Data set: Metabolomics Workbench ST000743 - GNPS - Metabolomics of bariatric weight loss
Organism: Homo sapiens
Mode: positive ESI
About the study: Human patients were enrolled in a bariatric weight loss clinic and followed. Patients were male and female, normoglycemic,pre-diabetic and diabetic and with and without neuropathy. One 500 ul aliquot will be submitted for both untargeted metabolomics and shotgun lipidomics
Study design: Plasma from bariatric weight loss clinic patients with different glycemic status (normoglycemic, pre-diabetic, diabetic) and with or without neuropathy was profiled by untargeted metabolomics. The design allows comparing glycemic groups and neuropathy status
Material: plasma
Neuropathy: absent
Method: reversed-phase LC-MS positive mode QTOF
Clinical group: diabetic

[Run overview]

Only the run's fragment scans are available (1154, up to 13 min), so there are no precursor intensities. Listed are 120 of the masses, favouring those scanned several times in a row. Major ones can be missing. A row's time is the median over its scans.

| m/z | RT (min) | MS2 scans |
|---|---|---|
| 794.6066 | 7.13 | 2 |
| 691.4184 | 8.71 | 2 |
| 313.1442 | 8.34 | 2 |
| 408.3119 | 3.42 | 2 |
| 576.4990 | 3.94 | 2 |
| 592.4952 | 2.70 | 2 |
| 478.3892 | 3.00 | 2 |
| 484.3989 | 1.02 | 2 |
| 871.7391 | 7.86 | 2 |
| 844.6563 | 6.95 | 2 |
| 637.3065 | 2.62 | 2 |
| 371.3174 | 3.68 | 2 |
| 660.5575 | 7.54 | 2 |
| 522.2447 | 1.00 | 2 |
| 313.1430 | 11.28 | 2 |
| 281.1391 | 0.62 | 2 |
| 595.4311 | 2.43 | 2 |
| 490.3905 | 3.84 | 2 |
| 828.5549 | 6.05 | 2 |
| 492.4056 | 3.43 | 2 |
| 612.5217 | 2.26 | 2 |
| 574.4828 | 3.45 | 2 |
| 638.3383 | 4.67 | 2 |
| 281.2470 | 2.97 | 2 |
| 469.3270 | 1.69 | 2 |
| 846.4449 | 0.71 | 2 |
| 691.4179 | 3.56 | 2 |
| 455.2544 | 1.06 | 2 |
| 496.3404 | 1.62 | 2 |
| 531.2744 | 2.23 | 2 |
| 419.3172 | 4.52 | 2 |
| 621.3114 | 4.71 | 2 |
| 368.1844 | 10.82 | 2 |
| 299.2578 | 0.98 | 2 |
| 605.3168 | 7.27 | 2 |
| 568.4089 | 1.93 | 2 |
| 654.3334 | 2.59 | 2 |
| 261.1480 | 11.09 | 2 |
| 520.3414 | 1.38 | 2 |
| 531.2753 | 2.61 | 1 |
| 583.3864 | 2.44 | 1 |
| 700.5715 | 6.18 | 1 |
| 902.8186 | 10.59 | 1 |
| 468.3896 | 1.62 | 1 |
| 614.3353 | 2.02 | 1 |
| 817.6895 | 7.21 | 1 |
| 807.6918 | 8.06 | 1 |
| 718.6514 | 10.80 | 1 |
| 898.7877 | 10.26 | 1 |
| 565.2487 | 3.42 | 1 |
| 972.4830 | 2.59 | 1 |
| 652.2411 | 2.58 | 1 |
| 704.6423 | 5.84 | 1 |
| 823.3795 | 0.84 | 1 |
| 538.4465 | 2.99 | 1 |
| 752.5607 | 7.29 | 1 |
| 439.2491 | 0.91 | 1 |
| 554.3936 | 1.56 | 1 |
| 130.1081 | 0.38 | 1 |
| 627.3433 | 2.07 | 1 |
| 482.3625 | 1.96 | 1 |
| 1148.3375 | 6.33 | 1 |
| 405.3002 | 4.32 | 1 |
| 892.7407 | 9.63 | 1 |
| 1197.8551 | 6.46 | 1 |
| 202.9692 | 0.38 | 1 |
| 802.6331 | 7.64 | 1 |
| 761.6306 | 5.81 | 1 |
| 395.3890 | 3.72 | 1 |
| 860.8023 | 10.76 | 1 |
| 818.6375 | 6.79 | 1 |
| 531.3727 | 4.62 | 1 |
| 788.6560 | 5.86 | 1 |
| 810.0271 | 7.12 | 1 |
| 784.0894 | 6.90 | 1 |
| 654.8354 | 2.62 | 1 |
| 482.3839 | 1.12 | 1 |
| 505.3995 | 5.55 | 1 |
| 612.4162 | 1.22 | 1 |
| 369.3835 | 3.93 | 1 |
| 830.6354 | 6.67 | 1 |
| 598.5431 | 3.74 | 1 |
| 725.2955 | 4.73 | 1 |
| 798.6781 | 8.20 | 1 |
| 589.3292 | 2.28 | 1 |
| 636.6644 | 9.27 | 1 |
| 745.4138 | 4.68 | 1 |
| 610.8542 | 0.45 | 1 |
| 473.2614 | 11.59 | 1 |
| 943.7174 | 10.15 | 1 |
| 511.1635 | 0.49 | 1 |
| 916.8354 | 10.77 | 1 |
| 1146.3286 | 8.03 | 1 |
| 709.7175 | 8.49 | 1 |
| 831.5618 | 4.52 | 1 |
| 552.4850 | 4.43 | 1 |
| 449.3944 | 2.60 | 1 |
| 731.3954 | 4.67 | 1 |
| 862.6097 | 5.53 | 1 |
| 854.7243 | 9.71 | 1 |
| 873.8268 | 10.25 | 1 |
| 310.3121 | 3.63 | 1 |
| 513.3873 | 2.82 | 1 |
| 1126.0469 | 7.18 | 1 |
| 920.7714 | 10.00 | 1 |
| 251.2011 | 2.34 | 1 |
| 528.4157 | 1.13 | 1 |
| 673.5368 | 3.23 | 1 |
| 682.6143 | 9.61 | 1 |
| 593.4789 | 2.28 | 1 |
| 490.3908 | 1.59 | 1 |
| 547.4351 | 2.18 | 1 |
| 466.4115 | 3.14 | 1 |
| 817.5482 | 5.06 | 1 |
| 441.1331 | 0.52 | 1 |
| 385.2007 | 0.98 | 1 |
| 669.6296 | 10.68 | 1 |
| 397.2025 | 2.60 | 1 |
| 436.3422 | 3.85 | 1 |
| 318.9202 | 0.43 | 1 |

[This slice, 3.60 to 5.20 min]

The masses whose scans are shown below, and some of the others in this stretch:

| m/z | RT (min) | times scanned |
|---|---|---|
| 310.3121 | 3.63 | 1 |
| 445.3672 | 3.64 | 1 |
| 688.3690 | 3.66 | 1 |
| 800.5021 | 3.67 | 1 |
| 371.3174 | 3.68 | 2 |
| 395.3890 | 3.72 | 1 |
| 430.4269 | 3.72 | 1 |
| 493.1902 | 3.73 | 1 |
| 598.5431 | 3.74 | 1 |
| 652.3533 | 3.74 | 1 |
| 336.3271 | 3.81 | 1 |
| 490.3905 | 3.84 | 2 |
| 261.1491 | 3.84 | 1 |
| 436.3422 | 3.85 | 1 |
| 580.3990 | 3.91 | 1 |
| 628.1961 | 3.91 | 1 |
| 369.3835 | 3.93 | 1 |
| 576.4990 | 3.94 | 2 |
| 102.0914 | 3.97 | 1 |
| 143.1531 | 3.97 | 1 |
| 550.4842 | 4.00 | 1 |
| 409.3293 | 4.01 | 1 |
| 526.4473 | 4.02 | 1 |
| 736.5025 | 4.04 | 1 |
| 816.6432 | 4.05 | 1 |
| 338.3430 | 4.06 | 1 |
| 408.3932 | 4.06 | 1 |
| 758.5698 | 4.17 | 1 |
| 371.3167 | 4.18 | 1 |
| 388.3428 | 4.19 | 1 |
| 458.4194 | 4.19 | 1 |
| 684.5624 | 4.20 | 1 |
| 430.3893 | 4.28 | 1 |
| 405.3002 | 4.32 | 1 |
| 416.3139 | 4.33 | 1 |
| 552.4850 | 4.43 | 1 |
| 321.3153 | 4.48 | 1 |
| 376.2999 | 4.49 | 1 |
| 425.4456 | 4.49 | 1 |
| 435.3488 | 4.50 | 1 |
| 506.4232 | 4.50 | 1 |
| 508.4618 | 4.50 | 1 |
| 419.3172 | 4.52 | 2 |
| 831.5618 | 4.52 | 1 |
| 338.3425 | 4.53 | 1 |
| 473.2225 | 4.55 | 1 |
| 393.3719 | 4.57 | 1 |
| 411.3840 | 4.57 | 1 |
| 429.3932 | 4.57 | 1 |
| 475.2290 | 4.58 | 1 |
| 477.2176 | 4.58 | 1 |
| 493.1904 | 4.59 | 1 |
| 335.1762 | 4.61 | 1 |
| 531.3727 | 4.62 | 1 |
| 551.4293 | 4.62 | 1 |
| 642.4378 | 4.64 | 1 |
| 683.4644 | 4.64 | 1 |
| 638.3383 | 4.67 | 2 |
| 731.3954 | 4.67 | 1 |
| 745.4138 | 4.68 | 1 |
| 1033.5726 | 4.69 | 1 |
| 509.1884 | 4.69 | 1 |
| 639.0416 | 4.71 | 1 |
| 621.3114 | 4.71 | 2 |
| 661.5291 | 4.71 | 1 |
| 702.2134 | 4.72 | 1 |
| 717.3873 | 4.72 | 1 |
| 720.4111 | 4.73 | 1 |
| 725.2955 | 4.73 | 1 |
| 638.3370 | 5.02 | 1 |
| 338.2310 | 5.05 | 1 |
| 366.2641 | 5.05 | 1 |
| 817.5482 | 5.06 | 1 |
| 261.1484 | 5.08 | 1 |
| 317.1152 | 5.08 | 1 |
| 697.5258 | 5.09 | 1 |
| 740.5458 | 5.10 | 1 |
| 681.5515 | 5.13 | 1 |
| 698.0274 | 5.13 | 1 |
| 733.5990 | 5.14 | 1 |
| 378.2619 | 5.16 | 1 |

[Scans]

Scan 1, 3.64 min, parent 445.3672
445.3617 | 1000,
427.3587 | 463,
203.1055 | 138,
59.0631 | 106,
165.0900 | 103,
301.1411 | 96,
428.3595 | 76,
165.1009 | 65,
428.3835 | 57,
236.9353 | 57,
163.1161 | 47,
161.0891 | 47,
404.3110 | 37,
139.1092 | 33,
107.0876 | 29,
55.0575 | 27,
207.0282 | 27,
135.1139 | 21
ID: Formula candidates: C29H49O3+, score 0.84. If C29H49O3+: fragment formulas: 427.3587 C29H47O2+, 203.1055 C13H15O2+, 165.0900 C10H13O2+. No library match.

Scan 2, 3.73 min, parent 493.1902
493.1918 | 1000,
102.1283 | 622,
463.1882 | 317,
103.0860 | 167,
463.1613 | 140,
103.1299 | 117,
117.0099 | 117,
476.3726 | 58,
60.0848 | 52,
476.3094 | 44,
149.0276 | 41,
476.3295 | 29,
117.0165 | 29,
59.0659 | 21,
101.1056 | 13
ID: Small ions: 103.0860 C4H11N2O+, 102.1283 C6H16N+. No formula scored well. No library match.

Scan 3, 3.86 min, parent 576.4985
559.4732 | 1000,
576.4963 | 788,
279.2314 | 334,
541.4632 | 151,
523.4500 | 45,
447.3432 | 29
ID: Likely formula C36H62O4 ([M+NH4]+, ion C36H66NO4+). (p = 0.98). Class: Fatty Acyls.
Annotated peaks: 576.4963: C36H66NO4+ precursor | 559.4732: C36H63O4+ loss of NH3 | 541.4632: C36H61O3+ loss of H2O + NH3 | 523.4500: C36H59O2+ loss of 2 H2O + NH3 | 279.2314: C18H31O2+

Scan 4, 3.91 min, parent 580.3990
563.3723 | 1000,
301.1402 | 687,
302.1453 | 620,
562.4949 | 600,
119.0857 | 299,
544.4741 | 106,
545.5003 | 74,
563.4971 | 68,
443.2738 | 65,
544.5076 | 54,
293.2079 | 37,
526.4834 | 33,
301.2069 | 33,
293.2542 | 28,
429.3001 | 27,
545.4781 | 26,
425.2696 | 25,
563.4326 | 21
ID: Losses from the precursor: NH3 to 563.3723. Small ions: 119.0857 C9H11+. Formula candidates: C31H54N3O7+, score 0.24. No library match.

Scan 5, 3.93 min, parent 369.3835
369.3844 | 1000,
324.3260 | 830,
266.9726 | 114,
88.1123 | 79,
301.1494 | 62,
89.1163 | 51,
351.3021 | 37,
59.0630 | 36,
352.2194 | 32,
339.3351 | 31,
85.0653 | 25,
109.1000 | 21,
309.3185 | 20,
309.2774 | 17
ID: Losses from the precursor: C2H7N to 324.3260. Small ions: 88.1123 C5H14N+. Formula candidates: C23H49N2O+, score 0.27. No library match.

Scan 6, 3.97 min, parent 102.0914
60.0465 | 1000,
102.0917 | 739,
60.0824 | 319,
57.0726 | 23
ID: Tentative composition C5H12NO+.

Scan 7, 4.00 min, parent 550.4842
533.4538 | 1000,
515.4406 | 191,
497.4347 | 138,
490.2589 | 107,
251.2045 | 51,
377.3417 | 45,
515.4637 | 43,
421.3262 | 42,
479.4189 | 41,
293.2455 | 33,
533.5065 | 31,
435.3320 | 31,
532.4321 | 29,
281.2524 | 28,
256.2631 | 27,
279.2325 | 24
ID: Formula candidates: C34H64NO4+, score 0.84. Top candidate: [M+NH4]+ of C34H60O4. If C34H64NO4+: fragment formulas: 533.4538 C34H61O4+, 497.4347 C34H57O2+, 377.3417 C25H45O2+. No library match.

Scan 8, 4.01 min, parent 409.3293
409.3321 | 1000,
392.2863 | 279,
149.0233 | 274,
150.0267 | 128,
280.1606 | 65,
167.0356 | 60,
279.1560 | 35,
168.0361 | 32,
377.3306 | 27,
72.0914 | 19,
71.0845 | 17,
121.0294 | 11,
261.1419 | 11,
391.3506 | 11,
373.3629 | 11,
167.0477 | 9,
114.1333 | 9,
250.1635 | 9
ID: Tentative composition C23H46NaO4+. Another ion of the same compound would help confirm this.

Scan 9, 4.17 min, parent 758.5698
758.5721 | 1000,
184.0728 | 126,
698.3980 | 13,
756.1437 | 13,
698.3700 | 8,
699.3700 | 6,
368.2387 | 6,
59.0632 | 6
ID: Level 3: PC 34:2 | C42H80NO8P | [M+H]+.
Annotated peaks: 758.5721: C42H81NO8P+ precursor | 368.2387: C27H30N+ | 184.0728: C5H15NO4P+

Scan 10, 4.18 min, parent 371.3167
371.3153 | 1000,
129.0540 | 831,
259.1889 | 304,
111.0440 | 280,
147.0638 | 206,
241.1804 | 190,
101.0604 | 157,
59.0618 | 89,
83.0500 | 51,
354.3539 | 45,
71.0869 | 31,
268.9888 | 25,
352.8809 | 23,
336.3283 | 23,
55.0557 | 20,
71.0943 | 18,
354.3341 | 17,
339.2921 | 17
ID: Level 2: Di(2-ethylhexyl) adipate | C22H42O4 | [M+H]+ | CCCCC(CC)COC(=O)CCCCC(=O)OCC(CC)CCCC. Belongs to Lipids and lipid-like molecules > Fatty Acyls.
Annotated peaks: 371.3153: C22H43O4+ precursor | 259.1889: C14H27O4+ (*OC(=O)CCCCC(=O)OCC(CC)CCCC) | 241.1804: C14H25O3+ (*C(=O)CCCCC(=O)OCC(CC)CCCC) | 129.0540: C6H9O3+ | 111.0440: C6H7O2+ | 101.0604: C5H9O2+ | 83.0500: C5H7O+

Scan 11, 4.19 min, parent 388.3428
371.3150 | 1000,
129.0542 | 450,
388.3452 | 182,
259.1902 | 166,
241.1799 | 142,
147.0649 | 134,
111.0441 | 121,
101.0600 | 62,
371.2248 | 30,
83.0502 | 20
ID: Appears at about the same time as scan 10, and the two masses fit one molecule, C22H42O4, as [M+H]+ there and [M+NH4]+ here. That would make the ion C22H46NO4+.
Annotated peaks: 388.3452: C22H46NO4+ precursor | 371.3150: C22H43O4+ loss of NH3 | 259.1902: C14H27O4+ | 147.0649: C6H11O4+ | 129.0542: C6H9O3+ | 111.0441: C6H7O2+ | 101.0600: C5H9O2+

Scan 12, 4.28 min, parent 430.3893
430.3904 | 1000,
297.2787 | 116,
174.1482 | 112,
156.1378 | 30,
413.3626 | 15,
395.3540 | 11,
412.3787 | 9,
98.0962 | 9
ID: The ion is C25H52NO4+. (p = 1.00). Class: Fatty Acyls.
Annotated peaks: 430.3904: C25H52NO4+ precursor | 413.3626: C25H49O4+ loss of NH3 | 412.3787: C25H50NO3+ loss of H2O | 395.3540: C25H47O3+ loss of H2O + NH3 | 297.2787: C19H37O2+ | 174.1482: C9H20NO2+ | 156.1378: C9H18NO+ | 98.0962: C6H12N+

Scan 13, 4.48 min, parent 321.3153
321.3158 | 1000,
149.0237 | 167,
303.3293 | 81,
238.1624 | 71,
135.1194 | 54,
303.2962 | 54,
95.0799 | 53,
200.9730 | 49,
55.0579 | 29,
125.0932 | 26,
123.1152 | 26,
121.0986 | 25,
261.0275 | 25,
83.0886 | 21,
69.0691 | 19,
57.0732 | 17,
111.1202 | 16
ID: The ion is C22H41O+. A better scan would help confirm this.

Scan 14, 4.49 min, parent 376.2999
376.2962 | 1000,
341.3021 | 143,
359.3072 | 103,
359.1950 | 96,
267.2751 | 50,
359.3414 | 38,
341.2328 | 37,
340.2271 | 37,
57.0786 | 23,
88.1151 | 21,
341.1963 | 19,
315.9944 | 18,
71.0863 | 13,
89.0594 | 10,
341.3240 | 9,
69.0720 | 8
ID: Small ions: 89.0594 C4H9O2+, 71.0863 C5H11+. No formula scored well. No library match.

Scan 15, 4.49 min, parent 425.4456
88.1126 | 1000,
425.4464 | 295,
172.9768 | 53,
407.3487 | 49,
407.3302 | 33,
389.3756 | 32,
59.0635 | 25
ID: Small ions: 88.1126 C5H14N+. Formula candidates: C27H57N2O+, score 0.21. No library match.

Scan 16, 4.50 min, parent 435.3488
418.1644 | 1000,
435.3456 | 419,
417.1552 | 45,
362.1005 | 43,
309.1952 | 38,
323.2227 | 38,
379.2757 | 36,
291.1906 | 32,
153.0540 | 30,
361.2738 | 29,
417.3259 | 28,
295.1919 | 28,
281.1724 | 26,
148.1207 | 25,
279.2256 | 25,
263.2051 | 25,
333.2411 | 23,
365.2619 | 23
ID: Tentative composition C27H47O4+. A better scan would help confirm this. Much of the strong signal is not assigned to this ion.

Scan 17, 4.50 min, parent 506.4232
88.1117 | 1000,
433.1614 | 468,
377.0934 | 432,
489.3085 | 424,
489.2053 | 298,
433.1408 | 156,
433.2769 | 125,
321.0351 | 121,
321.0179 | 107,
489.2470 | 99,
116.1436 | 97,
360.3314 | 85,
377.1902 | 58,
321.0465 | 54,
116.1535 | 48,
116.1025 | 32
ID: Small ions: 116.1436 C7H18N+, 88.1117 C5H14N+. No formula scored well. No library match.

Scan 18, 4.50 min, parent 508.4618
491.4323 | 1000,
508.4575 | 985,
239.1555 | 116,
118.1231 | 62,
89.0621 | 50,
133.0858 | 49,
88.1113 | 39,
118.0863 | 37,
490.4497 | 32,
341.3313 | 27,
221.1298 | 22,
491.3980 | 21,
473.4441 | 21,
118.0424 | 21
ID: [M+NH4]+ of C28H58O6; a weak lead is 2-[2-[2-[2-(2-octadecoxyethoxy)ethoxy]ethoxy]ethoxy]ethanol, CCCCCCCCCCCCCCCCCCOCCOCCOCCOCCOCCO or something close to it. (p = 0.53). Class: Organooxygen compounds.
Annotated peaks: 508.4575: C28H62NO6+ precursor | 491.4323: C28H59O6+ loss of NH3

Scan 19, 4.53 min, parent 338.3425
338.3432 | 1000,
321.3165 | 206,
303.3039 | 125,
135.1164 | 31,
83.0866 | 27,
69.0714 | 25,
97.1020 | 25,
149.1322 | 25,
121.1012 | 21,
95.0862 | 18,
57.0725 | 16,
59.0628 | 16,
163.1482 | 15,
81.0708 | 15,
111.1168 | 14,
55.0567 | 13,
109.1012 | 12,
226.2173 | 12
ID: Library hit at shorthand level: FA 22:1 amide | C22H43NO | [M+H]+. Class: fatty acid amide.
Annotated peaks: 338.3432: C22H44NO+ precursor | 321.3165: C22H41O+ loss of NH3 | 303.3039: C22H39+ loss of H2O + NH3 | 226.2173: C14H28NO+ | 163.1482: C12H19+ | 149.1322: C11H17+ | 135.1164: C10H15+ | 121.1012: C9H13+ | 111.1168: C8H15+ | 109.1012: C8H13+ | 97.1020: C7H13+ | 95.0862: C7H11+ | 83.0866: C6H11+ | 81.0708: C6H9+

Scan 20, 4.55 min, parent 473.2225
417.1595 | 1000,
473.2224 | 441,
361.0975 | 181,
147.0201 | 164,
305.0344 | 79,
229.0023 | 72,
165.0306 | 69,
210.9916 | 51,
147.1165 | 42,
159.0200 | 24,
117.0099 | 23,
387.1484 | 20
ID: Losses from the precursor: C4H8 to 417.1595. Formula candidates: C23H39O6P2+, score 0.25. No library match.

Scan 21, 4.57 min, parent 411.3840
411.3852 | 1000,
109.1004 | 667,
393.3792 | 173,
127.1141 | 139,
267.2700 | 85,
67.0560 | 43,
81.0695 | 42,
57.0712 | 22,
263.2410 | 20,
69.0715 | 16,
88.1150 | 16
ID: The ion is C26H51O3+. (p = 0.97). Class: Fatty Acyls. A better scan would help confirm this.
Annotated peaks: 411.3852: C26H51O3+ precursor | 267.2700: C18H35O+ | 109.1004: C8H13+ | 81.0695: C6H9+

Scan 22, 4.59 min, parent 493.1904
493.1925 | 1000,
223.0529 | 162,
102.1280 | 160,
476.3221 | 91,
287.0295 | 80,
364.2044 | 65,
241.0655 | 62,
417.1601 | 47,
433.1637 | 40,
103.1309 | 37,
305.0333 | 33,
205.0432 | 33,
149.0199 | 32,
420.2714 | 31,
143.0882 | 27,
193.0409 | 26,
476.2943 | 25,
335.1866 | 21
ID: Small ions: 102.1280 C6H16N+. No formula scored well. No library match.

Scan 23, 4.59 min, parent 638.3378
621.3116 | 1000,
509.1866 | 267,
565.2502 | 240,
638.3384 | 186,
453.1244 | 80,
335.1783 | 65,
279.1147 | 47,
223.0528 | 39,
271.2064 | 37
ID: Tentative composition C33H54NO7P2+. (p = 0.59).
Annotated peaks: 638.3384: C33H54NO7P2+ precursor | 621.3116: C33H51O7P2+ loss of NH3 | 565.2502: C29H43O7P2+ loss of C4H11N | 509.1866: C25H35O7P2+ | 453.1244: C21H27O7P2+ | 279.1147: C15H20O3P+
Ranked candidates for C33H50O7P2 [M+NH4]+: CC(C)(C)c1ccc(OP2OCC3(CO2)COP(=O)(Oc2ccc(C(C)(C)C)cc2C(C)(C)C)OC3)c(C(C)(C)C)c1: 39% | not listed: 61%

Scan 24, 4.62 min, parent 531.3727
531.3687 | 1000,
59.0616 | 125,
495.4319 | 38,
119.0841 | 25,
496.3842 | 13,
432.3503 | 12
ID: Tentative composition C31H52N2O3P+. Another ion of the same compound would help confirm this.

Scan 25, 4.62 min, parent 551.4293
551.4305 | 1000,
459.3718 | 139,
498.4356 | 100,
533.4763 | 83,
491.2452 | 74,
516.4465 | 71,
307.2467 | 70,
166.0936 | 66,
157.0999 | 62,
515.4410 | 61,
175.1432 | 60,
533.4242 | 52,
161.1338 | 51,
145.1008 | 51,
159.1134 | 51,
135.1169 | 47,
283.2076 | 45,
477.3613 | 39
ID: Small ions: 145.1008 C11H13+, 135.1169 C10H15+. No formula scored well. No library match.

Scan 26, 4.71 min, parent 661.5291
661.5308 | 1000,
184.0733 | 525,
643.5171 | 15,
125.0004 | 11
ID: Likely formula C36H73N2O6P ([M+H]+, ion C36H74N2O6P+). (p = 0.99). Class: Sphingolipids.
Annotated peaks: 661.5308: C36H74N2O6P+ precursor | 184.0733: C5H15NO4P+

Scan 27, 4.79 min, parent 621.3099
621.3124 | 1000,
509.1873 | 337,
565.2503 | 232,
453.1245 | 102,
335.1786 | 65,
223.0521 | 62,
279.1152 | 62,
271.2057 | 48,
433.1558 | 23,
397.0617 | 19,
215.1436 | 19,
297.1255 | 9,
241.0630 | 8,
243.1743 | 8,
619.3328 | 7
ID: Likely formula C33H50O7P2 ([M+H]+, ion C33H51O7P2+). (p = 0.94). Class: Benzene and substituted derivatives.
Annotated peaks: 621.3124: C33H51O7P2+ precursor | 565.2503: C29H43O7P2+ loss of C4H8 | 509.1873: C25H35O7P2+ | 453.1245: C21H27O7P2+ | 433.1558: C19H31O7P2+ | 397.0617: C17H19O7P2+ | 271.2057: C19H27O+ | 223.0521: C11H12O3P+ | 215.1436: C15H19O+

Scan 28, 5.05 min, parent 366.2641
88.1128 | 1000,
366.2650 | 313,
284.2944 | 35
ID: Small ions: 88.1128 C5H14N+. Formula candidates: C21H36NO4+, score 0.67. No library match.

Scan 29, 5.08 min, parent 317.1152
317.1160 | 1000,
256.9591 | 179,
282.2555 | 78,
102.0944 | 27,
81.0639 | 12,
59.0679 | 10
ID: Tentative composition C16H22KO4+. Another ion of the same compound would help confirm this.

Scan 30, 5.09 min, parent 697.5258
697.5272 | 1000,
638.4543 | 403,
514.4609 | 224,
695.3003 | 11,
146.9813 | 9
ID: Lipid SM 32:1;O2 (C37H75N2O6P, [M+Na]+); chains and positions are not fixed. (p = 0.96).
Annotated peaks: 697.5272: C37H75N2NaO6P+ precursor | 638.4543: C34H66NNaO6P+ loss of C3H9N

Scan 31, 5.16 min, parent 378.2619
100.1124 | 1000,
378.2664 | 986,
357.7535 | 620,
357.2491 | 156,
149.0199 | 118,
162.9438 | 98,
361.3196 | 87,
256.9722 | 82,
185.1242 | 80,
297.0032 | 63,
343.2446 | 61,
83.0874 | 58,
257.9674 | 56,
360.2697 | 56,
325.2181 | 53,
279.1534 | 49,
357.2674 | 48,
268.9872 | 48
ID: Likely formula C22H35NO4 ([M+H]+, ion C22H36NO4+). (p = 0.86). Class: Benzene and substituted derivatives.
Annotated peaks: 378.2664: C22H36NO4+ precursor | 325.2181: C22H29O2+ loss of 2 H2O + NH3 | 100.1124: C6H14N+
Ranked candidates for C22H35NO4 [M+H]+: CCCCCCCCOC(=O)c1ccccc1C(=O)OCCN(CC)CC: 17% | not listed: 83%

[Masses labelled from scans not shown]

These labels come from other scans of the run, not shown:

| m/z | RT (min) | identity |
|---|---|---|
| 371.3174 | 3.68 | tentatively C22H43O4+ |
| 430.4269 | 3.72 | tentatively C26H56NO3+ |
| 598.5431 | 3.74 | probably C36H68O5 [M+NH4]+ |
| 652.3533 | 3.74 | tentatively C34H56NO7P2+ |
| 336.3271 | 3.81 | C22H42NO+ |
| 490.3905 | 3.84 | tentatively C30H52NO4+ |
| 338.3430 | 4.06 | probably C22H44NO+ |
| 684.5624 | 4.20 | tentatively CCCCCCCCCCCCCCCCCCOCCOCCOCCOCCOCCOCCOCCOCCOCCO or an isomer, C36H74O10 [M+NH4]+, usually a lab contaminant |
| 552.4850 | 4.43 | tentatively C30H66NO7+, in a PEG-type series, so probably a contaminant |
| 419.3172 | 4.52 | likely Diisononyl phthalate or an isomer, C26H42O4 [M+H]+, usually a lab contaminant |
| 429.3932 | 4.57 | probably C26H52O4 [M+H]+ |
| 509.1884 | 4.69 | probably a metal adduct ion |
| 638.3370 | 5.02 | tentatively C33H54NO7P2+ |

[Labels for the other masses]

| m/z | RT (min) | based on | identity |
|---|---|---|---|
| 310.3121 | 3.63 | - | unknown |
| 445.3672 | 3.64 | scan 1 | unknown |
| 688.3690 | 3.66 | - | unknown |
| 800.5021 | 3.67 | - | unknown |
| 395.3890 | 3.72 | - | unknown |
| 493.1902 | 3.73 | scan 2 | unknown |
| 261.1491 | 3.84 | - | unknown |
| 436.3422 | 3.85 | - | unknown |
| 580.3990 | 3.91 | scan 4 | unknown |
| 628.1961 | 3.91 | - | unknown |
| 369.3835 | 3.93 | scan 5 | unknown |
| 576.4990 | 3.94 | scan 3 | probably C36H62O4 [M+NH4]+ |
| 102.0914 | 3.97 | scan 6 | tentatively C5H12NO+ |
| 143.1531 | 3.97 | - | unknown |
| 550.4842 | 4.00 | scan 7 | unknown |
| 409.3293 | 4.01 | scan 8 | tentatively C23H46NaO4+ |
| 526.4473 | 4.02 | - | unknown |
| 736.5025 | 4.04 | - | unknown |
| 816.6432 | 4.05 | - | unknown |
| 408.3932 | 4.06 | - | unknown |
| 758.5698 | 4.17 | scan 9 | PC 34:2, C42H80NO8P [M+H]+ |
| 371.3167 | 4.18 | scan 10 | putatively Di(2-ethylhexyl) adipate, C22H42O4 [M+H]+, usually a lab contaminant |
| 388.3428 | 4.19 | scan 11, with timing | probably [M+NH4]+ of the molecule that gives 371.3167 (putatively Di(2-ethylhexyl) adipate), usually a lab contaminant |
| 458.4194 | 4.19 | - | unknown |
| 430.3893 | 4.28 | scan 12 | C25H52NO4+ |
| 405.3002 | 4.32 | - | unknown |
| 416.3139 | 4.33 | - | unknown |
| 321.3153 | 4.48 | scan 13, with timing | probably [M+H-NH3]+ of the molecule that gives 338.3425 (putatively FA 22:1 amide), usually a lab contaminant |
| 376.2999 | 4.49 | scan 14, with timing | probably [M+K]+ of the molecule that gives 338.3425 (putatively FA 22:1 amide), usually a lab contaminant |
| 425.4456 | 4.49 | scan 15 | unknown |
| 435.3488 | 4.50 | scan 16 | tentatively C27H47O4+ (the spectrum may be mixed) |
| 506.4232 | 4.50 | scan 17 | unknown |
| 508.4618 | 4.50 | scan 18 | tentatively 2-[2-[2-[2-(2-octadecoxyethoxy)ethoxy]ethoxy]ethoxy]ethanol or an isomer, C28H58O6 [M+NH4]+, usually a lab contaminant |
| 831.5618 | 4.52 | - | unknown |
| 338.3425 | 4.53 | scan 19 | putatively FA 22:1 amide, C22H43NO [M+H]+, usually a lab contaminant |
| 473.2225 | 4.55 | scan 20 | unknown |
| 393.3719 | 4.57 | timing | probably [M+H-2H2O]+ of the molecule that gives 429.3932 (C26H52O4) |
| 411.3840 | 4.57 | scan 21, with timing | probably [M+H-H2O]+ of the molecule that gives 429.3932 (C26H52O4) |
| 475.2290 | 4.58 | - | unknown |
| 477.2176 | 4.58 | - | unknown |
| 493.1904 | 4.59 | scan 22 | unknown |
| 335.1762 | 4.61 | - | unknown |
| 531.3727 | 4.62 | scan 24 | tentatively C31H52N2O3P+ |
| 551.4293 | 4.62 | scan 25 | unknown |
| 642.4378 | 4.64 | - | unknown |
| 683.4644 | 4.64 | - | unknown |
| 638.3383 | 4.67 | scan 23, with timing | probably [M+NH4]+ of the molecule that gives 621.3114 (C33H50O7P2) |
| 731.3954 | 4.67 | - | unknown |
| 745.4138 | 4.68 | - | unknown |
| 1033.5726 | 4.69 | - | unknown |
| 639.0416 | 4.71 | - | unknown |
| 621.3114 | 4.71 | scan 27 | probably C33H50O7P2 [M+H]+ |
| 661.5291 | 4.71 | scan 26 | probably C36H73N2O6P [M+H]+ |
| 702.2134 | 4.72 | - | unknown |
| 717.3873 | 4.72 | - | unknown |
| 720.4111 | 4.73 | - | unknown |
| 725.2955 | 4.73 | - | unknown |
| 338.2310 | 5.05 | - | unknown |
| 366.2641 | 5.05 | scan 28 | unknown |
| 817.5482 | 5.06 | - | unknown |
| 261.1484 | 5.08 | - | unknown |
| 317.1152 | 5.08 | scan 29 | tentatively C16H22KO4+ |
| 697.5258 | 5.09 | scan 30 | SM 32:1;O2, C37H75N2O6P [M+Na]+ |
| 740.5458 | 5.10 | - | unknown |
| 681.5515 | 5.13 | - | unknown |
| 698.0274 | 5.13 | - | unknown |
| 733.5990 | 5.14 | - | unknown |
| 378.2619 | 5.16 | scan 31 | probably C22H35NO4 [M+H]+ |

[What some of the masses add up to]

- At 4.18 min, 2 masses probably come from one molecule, putatively Di(2-ethylhexyl) adipate (C22H42O4), usually a lab contaminant: 371.3167 [M+H]+ and 388.3428 [M+NH4]+.
- At 4.53 min, 3 masses probably come from one molecule, putatively FA 22:1 amide (C22H43NO), usually a lab contaminant: 338.3425 [M+H]+, 376.2999 [M+K]+ and 321.3153 [M+H-NH3]+.
- At 4.57 min, 3 masses probably come from one molecule, C26H52O4: 429.3932 [M+H]+, 411.3840 [M+H-H2O]+ and 393.3719 [M+H-2H2O]+.
- At 4.71 min, 2 masses probably come from one molecule, C33H50O7P2: 621.3114 [M+H]+ and 638.3383 [M+NH4]+.